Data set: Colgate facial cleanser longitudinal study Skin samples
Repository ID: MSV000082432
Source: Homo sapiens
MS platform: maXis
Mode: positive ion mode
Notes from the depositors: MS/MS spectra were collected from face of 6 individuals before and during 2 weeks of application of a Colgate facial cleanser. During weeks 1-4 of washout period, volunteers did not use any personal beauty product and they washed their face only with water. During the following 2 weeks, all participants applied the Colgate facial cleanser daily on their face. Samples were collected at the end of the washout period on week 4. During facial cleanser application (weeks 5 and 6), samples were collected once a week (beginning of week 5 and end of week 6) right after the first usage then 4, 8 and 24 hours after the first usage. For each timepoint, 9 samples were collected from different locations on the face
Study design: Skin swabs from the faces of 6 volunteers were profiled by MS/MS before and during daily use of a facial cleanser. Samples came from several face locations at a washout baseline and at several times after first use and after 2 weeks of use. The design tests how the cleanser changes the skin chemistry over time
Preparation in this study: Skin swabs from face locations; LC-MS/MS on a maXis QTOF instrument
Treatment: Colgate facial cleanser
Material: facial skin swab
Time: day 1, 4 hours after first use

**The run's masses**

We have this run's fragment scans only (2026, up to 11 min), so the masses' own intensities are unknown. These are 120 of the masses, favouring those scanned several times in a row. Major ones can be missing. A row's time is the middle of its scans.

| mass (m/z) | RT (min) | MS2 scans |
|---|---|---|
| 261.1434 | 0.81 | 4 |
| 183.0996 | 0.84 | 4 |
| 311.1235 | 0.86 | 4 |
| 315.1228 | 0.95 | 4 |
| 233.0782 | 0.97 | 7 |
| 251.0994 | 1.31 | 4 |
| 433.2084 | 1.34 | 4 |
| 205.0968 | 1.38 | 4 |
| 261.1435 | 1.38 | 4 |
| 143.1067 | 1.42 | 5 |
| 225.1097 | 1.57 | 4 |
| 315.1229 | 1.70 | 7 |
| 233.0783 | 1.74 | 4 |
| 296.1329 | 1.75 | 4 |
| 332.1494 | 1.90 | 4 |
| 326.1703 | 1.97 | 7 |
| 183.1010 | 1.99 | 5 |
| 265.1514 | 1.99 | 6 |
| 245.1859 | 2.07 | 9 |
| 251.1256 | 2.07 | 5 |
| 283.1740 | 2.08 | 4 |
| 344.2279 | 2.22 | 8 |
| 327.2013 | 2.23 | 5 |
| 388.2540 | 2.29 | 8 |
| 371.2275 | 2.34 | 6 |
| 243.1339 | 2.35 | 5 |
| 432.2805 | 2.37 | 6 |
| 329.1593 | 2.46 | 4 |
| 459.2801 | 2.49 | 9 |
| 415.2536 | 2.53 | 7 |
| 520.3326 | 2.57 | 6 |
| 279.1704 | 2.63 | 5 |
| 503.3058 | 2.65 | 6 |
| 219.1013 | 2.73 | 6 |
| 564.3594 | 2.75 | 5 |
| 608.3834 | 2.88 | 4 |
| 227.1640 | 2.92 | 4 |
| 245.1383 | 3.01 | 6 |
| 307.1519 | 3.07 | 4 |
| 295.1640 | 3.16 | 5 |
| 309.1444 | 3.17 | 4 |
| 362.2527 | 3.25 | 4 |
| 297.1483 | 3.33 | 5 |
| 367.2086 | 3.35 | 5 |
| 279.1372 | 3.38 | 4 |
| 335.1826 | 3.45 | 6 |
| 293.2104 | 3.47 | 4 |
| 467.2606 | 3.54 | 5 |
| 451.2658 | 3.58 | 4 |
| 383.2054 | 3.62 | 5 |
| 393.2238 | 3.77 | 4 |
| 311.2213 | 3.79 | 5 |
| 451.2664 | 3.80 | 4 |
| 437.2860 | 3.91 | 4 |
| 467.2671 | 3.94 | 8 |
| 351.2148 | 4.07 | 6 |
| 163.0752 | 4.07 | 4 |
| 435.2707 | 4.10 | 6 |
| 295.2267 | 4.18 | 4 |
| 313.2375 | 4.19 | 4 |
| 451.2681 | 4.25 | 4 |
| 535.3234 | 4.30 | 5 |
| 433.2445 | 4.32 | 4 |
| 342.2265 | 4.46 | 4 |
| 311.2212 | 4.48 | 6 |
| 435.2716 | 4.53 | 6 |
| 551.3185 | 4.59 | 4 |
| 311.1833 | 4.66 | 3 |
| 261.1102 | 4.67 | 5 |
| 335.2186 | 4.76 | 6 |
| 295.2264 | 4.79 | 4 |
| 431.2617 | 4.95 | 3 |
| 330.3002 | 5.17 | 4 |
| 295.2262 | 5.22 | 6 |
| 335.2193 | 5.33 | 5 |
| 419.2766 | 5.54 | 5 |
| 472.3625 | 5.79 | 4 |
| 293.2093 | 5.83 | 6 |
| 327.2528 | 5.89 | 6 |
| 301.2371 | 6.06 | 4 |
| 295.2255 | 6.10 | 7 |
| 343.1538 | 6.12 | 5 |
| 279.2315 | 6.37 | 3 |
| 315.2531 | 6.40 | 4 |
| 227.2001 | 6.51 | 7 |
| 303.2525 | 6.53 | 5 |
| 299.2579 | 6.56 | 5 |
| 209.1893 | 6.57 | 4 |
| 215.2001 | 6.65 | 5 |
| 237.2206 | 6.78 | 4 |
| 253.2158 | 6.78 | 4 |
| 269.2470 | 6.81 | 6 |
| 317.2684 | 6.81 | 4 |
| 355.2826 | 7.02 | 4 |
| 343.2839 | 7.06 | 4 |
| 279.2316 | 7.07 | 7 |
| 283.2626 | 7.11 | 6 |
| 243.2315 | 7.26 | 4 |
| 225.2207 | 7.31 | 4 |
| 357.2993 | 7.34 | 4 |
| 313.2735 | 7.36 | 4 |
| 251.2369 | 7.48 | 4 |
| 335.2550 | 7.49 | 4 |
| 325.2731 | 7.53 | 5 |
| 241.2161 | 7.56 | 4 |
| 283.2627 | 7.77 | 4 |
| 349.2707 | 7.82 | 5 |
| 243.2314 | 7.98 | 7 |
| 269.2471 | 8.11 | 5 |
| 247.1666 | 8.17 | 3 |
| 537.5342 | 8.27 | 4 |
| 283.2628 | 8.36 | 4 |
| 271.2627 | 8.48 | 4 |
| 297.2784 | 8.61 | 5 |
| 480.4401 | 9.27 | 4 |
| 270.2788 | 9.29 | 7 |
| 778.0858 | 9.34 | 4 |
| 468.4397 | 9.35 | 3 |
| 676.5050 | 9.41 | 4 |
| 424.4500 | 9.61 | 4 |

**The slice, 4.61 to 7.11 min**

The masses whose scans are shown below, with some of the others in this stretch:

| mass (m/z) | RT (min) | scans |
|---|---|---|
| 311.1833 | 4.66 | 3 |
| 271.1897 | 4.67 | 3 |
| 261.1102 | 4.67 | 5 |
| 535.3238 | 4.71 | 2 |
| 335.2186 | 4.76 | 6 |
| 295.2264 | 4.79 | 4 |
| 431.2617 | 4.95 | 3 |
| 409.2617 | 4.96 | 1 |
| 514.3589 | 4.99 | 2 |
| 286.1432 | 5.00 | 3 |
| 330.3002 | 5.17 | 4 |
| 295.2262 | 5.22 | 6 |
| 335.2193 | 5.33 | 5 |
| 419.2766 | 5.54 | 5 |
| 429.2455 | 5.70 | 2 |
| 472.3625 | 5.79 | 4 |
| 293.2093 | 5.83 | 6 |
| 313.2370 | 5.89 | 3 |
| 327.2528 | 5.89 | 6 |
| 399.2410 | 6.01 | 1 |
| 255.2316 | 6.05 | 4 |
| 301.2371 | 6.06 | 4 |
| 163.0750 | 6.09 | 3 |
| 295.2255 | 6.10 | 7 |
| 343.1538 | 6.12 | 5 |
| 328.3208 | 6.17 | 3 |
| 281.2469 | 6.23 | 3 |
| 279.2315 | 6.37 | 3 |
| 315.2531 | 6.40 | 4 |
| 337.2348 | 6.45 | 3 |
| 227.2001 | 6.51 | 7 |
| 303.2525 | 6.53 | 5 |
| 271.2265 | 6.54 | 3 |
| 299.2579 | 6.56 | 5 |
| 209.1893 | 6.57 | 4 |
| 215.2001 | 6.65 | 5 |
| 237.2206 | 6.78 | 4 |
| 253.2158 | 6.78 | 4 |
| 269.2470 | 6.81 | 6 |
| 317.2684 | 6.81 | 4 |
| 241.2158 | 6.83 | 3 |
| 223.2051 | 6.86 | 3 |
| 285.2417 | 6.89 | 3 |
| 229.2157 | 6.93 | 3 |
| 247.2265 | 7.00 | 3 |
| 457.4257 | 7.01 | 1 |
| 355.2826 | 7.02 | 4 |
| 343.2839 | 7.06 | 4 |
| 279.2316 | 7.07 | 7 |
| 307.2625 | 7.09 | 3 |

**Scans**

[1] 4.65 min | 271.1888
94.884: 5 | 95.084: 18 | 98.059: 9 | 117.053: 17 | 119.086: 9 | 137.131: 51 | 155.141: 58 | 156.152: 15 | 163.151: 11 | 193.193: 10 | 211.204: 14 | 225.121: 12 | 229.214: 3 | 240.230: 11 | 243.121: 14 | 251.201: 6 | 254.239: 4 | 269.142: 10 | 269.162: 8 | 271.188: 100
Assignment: Fragments: 155.141 C10H19O+, 137.131 C10H17+, 119.086 C9H11+. Best ion formula, uncertain: C15H27O4+.

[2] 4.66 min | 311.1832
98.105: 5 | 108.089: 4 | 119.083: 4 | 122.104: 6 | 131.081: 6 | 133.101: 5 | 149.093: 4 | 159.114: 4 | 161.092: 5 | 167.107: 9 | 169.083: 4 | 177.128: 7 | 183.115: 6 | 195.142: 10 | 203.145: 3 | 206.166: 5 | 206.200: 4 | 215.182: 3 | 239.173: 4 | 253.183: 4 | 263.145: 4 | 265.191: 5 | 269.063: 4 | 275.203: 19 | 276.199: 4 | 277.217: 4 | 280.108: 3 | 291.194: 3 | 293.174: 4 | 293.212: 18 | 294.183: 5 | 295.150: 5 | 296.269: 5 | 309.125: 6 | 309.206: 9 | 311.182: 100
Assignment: Best ion formula, uncertain: C17H27O5+. This spectrum alone may not be enough to confirm it.

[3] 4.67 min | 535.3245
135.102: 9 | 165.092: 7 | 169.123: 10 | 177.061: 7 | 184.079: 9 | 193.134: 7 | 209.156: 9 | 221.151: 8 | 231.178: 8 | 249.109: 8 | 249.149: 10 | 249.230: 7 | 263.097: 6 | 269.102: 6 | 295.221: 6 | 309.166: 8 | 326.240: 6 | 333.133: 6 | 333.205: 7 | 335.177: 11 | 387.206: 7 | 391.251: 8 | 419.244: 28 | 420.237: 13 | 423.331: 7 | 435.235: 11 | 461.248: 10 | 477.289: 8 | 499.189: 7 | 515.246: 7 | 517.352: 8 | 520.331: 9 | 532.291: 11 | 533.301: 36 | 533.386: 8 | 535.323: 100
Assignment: Small ions: 169.123 C10H17O2+.

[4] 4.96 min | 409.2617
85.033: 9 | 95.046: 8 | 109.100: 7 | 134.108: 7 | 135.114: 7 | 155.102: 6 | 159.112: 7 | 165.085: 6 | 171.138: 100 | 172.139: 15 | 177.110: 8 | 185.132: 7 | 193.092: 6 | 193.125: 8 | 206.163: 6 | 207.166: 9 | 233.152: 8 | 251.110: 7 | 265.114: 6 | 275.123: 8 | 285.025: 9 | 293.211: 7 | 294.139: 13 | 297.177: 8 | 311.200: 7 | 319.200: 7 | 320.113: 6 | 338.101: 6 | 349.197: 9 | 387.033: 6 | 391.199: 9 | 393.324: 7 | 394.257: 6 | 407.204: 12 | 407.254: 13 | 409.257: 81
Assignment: Small ions: 171.138 C10H19O2+.

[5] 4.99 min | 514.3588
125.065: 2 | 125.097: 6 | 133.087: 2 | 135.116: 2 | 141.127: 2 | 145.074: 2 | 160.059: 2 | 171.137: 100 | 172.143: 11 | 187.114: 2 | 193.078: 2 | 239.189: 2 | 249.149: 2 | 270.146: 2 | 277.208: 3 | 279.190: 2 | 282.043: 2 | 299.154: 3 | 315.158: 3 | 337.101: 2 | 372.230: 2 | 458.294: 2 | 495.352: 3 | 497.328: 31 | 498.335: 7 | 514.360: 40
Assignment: Peaks explained: 497.328 C24H49O10+, 171.137 C10H19O2+. Likely formula C24H48O10 ([M+NH4]+, ion C24H52NO10+). Likely class: Fatty Acyls.
Candidates for C24H48O10 [M+NH4]+, with the chance of each: CCCCCCCC(=O)OCCOCCOCCOCCOCCOCCOCCOCCO (42%) | CCCCC(CC)C(=O)OCCOCCOCCOCCOCCOCCOCCOCCO (23%) | something else (35%)

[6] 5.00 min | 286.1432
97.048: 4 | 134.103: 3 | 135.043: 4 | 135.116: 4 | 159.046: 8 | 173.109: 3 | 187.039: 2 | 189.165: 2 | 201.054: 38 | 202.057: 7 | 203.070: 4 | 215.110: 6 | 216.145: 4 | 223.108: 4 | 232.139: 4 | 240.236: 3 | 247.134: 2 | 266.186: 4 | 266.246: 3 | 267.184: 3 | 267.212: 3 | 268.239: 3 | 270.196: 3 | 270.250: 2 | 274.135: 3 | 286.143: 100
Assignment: Peaks explained: 201.054 C12H9O3+, 135.116 C10H15+, 135.043 C8H7O2+. The ion is C17H20NO3+.

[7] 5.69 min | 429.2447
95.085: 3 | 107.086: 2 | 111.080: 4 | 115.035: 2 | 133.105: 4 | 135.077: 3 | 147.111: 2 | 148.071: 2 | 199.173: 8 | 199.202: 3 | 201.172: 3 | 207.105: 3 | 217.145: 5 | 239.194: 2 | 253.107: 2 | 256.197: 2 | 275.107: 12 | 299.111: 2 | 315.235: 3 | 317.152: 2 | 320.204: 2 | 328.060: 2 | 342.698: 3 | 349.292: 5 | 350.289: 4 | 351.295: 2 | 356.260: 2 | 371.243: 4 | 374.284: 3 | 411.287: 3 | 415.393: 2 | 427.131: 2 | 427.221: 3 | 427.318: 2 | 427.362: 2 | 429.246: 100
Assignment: Small ions: 107.086 C8H11+, 95.085 C7H11+.

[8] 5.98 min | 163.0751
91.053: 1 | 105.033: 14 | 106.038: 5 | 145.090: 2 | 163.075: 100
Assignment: Fragments: 105.033 C7H5O+, 91.053 C7H7+. The ion is C10H11O2+. Possibly formed in the source.

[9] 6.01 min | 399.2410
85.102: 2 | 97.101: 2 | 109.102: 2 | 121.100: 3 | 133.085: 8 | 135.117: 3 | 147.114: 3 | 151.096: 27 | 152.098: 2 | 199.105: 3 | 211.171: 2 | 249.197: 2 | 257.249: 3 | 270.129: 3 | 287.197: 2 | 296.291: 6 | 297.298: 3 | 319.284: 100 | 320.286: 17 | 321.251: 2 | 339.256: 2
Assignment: Mass differences fit SO3 to 319.284. Fragments: 319.284 C18H39O4+, 151.096 C6H15O4+. Tentatively 2-[2-(2-dodecoxyethoxy)ethoxy]ethyl hydrogen sulfate, CCCCCCCCCCCCOCCOCCOCCOS(=O)(=O)O or a related isomer (C18H38O7S, [M+H]+). Likely class: Organic sulfuric acids and derivatives.

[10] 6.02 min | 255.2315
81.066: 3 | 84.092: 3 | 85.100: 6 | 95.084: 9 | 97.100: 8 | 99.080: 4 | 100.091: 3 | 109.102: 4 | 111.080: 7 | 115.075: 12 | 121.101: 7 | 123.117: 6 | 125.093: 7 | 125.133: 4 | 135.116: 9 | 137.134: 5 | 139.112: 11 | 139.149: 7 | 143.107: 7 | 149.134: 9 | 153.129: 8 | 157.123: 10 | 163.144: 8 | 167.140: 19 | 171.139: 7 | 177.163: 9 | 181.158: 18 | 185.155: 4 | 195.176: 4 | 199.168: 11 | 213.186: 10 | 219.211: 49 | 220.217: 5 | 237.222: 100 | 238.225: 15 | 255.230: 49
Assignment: Assigned ions: 237.222 C16H29O+, 219.211 C16H27+, 199.168 C12H23O2+, 181.158 C12H21O+, 139.112 C9H15O+, 115.075 C6H11O2+. The ion is C16H31O2+.

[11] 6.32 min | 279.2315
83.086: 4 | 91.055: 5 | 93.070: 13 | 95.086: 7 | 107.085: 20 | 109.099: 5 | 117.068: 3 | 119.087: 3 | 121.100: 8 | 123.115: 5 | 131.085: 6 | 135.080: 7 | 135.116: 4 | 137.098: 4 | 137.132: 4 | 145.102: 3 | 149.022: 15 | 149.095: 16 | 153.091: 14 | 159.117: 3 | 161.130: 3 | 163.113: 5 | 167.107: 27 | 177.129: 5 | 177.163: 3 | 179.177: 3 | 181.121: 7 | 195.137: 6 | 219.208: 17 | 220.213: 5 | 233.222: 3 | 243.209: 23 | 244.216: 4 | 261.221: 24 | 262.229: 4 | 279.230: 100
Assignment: Assigned product ions: 261.221 C18H29O+, 167.107 C10H15O2+. The ion is C18H31O2+. Likely class: Fatty Acyls.

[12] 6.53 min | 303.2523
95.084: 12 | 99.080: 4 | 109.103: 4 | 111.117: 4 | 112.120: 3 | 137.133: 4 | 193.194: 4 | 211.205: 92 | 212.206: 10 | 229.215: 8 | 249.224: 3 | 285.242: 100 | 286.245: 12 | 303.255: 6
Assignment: Assigned ions: 285.242 C17H33O3+, 229.215 C14H29O2+, 211.205 C14H27O+, 193.194 C14H25+, 111.117 C8H15+, 95.084 C7H11+. Tentative: MG 14:0 (C17H34O4, [M+H]+). Class: monoacylglycerol.

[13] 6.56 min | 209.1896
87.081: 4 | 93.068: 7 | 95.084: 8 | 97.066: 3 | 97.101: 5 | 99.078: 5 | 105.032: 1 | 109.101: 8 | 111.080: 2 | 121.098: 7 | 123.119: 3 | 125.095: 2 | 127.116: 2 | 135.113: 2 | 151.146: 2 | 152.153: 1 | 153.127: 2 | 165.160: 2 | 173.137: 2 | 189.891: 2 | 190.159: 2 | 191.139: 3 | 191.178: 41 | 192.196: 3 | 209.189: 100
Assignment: Assigned product ions: 191.178 C14H23+, 109.101 C8H13+, 97.101 C7H13+, 95.084 C7H11+. The ion is C14H25O+.

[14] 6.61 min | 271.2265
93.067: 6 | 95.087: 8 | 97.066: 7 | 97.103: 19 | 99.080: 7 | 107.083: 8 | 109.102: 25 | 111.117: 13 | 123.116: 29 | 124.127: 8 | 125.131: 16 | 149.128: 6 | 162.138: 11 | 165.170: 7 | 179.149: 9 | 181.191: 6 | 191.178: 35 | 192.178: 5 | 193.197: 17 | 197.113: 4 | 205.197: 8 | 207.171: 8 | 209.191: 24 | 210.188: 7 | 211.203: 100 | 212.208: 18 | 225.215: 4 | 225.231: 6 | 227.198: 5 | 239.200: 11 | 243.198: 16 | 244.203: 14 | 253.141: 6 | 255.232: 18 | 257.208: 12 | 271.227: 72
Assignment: Assigned ions: 211.203 C14H27O+, 191.178 C14H23+, 123.116 C9H15+. The ion is C16H31O3+.
Candidates for C16H30O3 [M+H]+, with the chance of each: [(1S)-1-[(2S,5S)-5-butyloxolan-2-yl]hexyl] acetate, CCCCCC(OC(C)=O)C1CCC(CCCC)O1 (14%) | Malyngolide, CCCCCCCCCC1(CO)CCC(C)C(=O)O1 (9%) | [(1S)-1-[(2S)-oxiran-2-yl]dodecyl] acetate, CCCCCCCCCCCC(OC(C)=O)C1CO1 (4%) | something else (73%)

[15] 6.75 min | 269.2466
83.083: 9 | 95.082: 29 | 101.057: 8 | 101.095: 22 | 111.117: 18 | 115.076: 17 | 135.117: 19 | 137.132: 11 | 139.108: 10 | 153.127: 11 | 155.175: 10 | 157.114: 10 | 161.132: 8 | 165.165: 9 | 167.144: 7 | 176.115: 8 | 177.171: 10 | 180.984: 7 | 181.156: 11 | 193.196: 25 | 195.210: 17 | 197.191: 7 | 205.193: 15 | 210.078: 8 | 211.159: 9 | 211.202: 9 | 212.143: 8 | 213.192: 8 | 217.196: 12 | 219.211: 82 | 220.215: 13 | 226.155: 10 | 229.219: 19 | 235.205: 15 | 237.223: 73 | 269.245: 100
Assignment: Fragment formulas: 219.211 C16H27+, 193.196 C14H25+, 101.095 C6H13O+. A weak lead: FA 16:1 methyl ester, C17H32O2, [M+H]+.

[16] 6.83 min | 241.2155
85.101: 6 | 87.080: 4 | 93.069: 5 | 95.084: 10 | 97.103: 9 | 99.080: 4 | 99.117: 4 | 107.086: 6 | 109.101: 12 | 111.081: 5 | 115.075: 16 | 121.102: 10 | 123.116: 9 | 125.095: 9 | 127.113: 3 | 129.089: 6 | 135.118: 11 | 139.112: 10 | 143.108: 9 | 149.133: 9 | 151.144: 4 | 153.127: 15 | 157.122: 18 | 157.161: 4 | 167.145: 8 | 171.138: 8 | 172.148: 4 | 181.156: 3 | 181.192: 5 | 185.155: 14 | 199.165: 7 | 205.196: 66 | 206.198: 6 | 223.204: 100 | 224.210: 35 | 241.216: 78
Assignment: Assigned ions: 223.204 C15H27O+, 205.196 C15H25+. Likely formula C15H28O2 ([M+H]+, ion C15H29O2+).

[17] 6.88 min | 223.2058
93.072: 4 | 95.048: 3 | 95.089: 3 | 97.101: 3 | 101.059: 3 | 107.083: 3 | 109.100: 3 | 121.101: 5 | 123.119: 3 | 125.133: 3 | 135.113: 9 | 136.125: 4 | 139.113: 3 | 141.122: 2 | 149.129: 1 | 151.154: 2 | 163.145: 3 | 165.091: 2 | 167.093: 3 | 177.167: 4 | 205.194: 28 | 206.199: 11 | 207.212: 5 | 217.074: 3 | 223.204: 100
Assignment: Elutes with scan 16, and the two masses fit one molecule, C15H28O2, as [M+H]+ there and [M+H-H2O]+ here. That would make the ion C15H27O+.

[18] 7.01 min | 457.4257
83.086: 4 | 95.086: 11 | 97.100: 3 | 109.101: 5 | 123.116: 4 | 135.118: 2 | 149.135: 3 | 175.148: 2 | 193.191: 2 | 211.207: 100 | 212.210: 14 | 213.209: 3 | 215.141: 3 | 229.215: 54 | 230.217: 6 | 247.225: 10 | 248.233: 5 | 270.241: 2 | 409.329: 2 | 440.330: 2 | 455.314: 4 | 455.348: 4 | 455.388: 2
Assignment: Fragment formulas: 229.215 C14H29O2+, 211.207 C14H27O+, 95.086 C7H11+. The ion is C28H57O4+.

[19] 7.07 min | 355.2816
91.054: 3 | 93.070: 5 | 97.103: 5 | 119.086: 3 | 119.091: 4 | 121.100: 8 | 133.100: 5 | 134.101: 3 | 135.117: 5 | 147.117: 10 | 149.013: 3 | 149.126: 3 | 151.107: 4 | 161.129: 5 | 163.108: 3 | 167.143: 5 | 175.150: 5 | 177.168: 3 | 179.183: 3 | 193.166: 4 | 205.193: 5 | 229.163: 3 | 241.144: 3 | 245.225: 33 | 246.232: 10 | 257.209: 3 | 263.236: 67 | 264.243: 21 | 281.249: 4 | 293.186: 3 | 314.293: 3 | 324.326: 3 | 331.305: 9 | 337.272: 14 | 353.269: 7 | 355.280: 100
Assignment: The ion is C21H39O4+.

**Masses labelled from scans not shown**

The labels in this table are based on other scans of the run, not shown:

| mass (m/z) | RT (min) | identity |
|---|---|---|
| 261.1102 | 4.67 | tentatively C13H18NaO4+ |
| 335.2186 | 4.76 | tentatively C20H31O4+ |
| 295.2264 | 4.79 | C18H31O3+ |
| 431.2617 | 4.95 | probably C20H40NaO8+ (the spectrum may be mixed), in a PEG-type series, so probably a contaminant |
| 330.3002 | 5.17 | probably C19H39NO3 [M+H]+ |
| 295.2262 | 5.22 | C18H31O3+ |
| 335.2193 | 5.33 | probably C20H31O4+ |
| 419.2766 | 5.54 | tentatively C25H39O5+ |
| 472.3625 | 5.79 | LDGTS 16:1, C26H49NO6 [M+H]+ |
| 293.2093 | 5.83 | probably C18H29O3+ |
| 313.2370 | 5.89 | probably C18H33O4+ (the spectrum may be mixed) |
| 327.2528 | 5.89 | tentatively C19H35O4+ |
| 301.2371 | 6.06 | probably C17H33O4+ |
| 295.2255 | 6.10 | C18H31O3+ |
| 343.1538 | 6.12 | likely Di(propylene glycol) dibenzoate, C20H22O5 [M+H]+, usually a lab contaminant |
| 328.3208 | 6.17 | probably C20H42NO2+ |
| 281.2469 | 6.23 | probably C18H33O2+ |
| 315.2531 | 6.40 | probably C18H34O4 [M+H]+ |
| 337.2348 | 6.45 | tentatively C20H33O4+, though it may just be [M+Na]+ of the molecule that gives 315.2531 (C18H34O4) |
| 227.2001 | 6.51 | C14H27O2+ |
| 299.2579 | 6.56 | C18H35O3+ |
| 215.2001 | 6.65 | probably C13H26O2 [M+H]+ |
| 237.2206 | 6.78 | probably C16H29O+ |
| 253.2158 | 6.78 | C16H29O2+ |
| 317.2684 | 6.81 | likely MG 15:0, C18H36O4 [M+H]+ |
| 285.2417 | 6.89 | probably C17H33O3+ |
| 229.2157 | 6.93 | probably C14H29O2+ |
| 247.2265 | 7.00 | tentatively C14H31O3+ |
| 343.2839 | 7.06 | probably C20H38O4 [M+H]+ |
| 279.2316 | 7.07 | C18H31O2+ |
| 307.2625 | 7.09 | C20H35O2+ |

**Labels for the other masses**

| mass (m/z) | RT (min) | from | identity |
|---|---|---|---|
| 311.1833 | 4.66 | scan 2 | tentatively C17H27O5+ |
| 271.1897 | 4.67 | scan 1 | tentatively C15H27O4+ |
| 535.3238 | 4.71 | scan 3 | not assigned |
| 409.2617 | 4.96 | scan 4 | not assigned |
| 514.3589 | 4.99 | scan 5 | probably C24H48O10 [M+NH4]+, in a PEG-type series, so probably a contaminant |
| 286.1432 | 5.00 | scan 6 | C17H20NO3+ |
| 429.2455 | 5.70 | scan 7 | not assigned |
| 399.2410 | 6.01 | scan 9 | tentatively 2-[2-(2-dodecoxyethoxy)ethoxy]ethyl hydrogen sulfate or an isomer, C18H38O7S [M+H]+, usually a lab contaminant |
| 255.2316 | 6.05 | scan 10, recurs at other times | C16H31O2+ (perhaps background, or a peak's tail) |
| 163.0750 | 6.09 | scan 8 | C10H11O2+ |
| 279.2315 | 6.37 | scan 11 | C18H31O2+ |
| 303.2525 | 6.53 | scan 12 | tentatively MG 14:0 or an isomer, C17H34O4 [M+H]+ |
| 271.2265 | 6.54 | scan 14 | C16H31O3+ |
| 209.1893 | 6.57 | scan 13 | C14H25O+ |
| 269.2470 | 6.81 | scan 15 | tentatively FA 16:1 methyl ester, C17H32O2 [M+H]+ |
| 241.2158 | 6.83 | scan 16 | probably C15H28O2 [M+H]+ |
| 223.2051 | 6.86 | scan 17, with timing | probably [M+H-H2O]+ of the molecule that gives 241.2158 (C15H28O2) |
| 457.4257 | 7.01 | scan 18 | C28H57O4+ |
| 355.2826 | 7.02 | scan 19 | C21H39O4+ |

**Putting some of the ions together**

- At 6.83 min, 2 masses probably come from one molecule, C15H28O2: 241.2158 [M+H]+ and 223.2051 [M+H-H2O]+.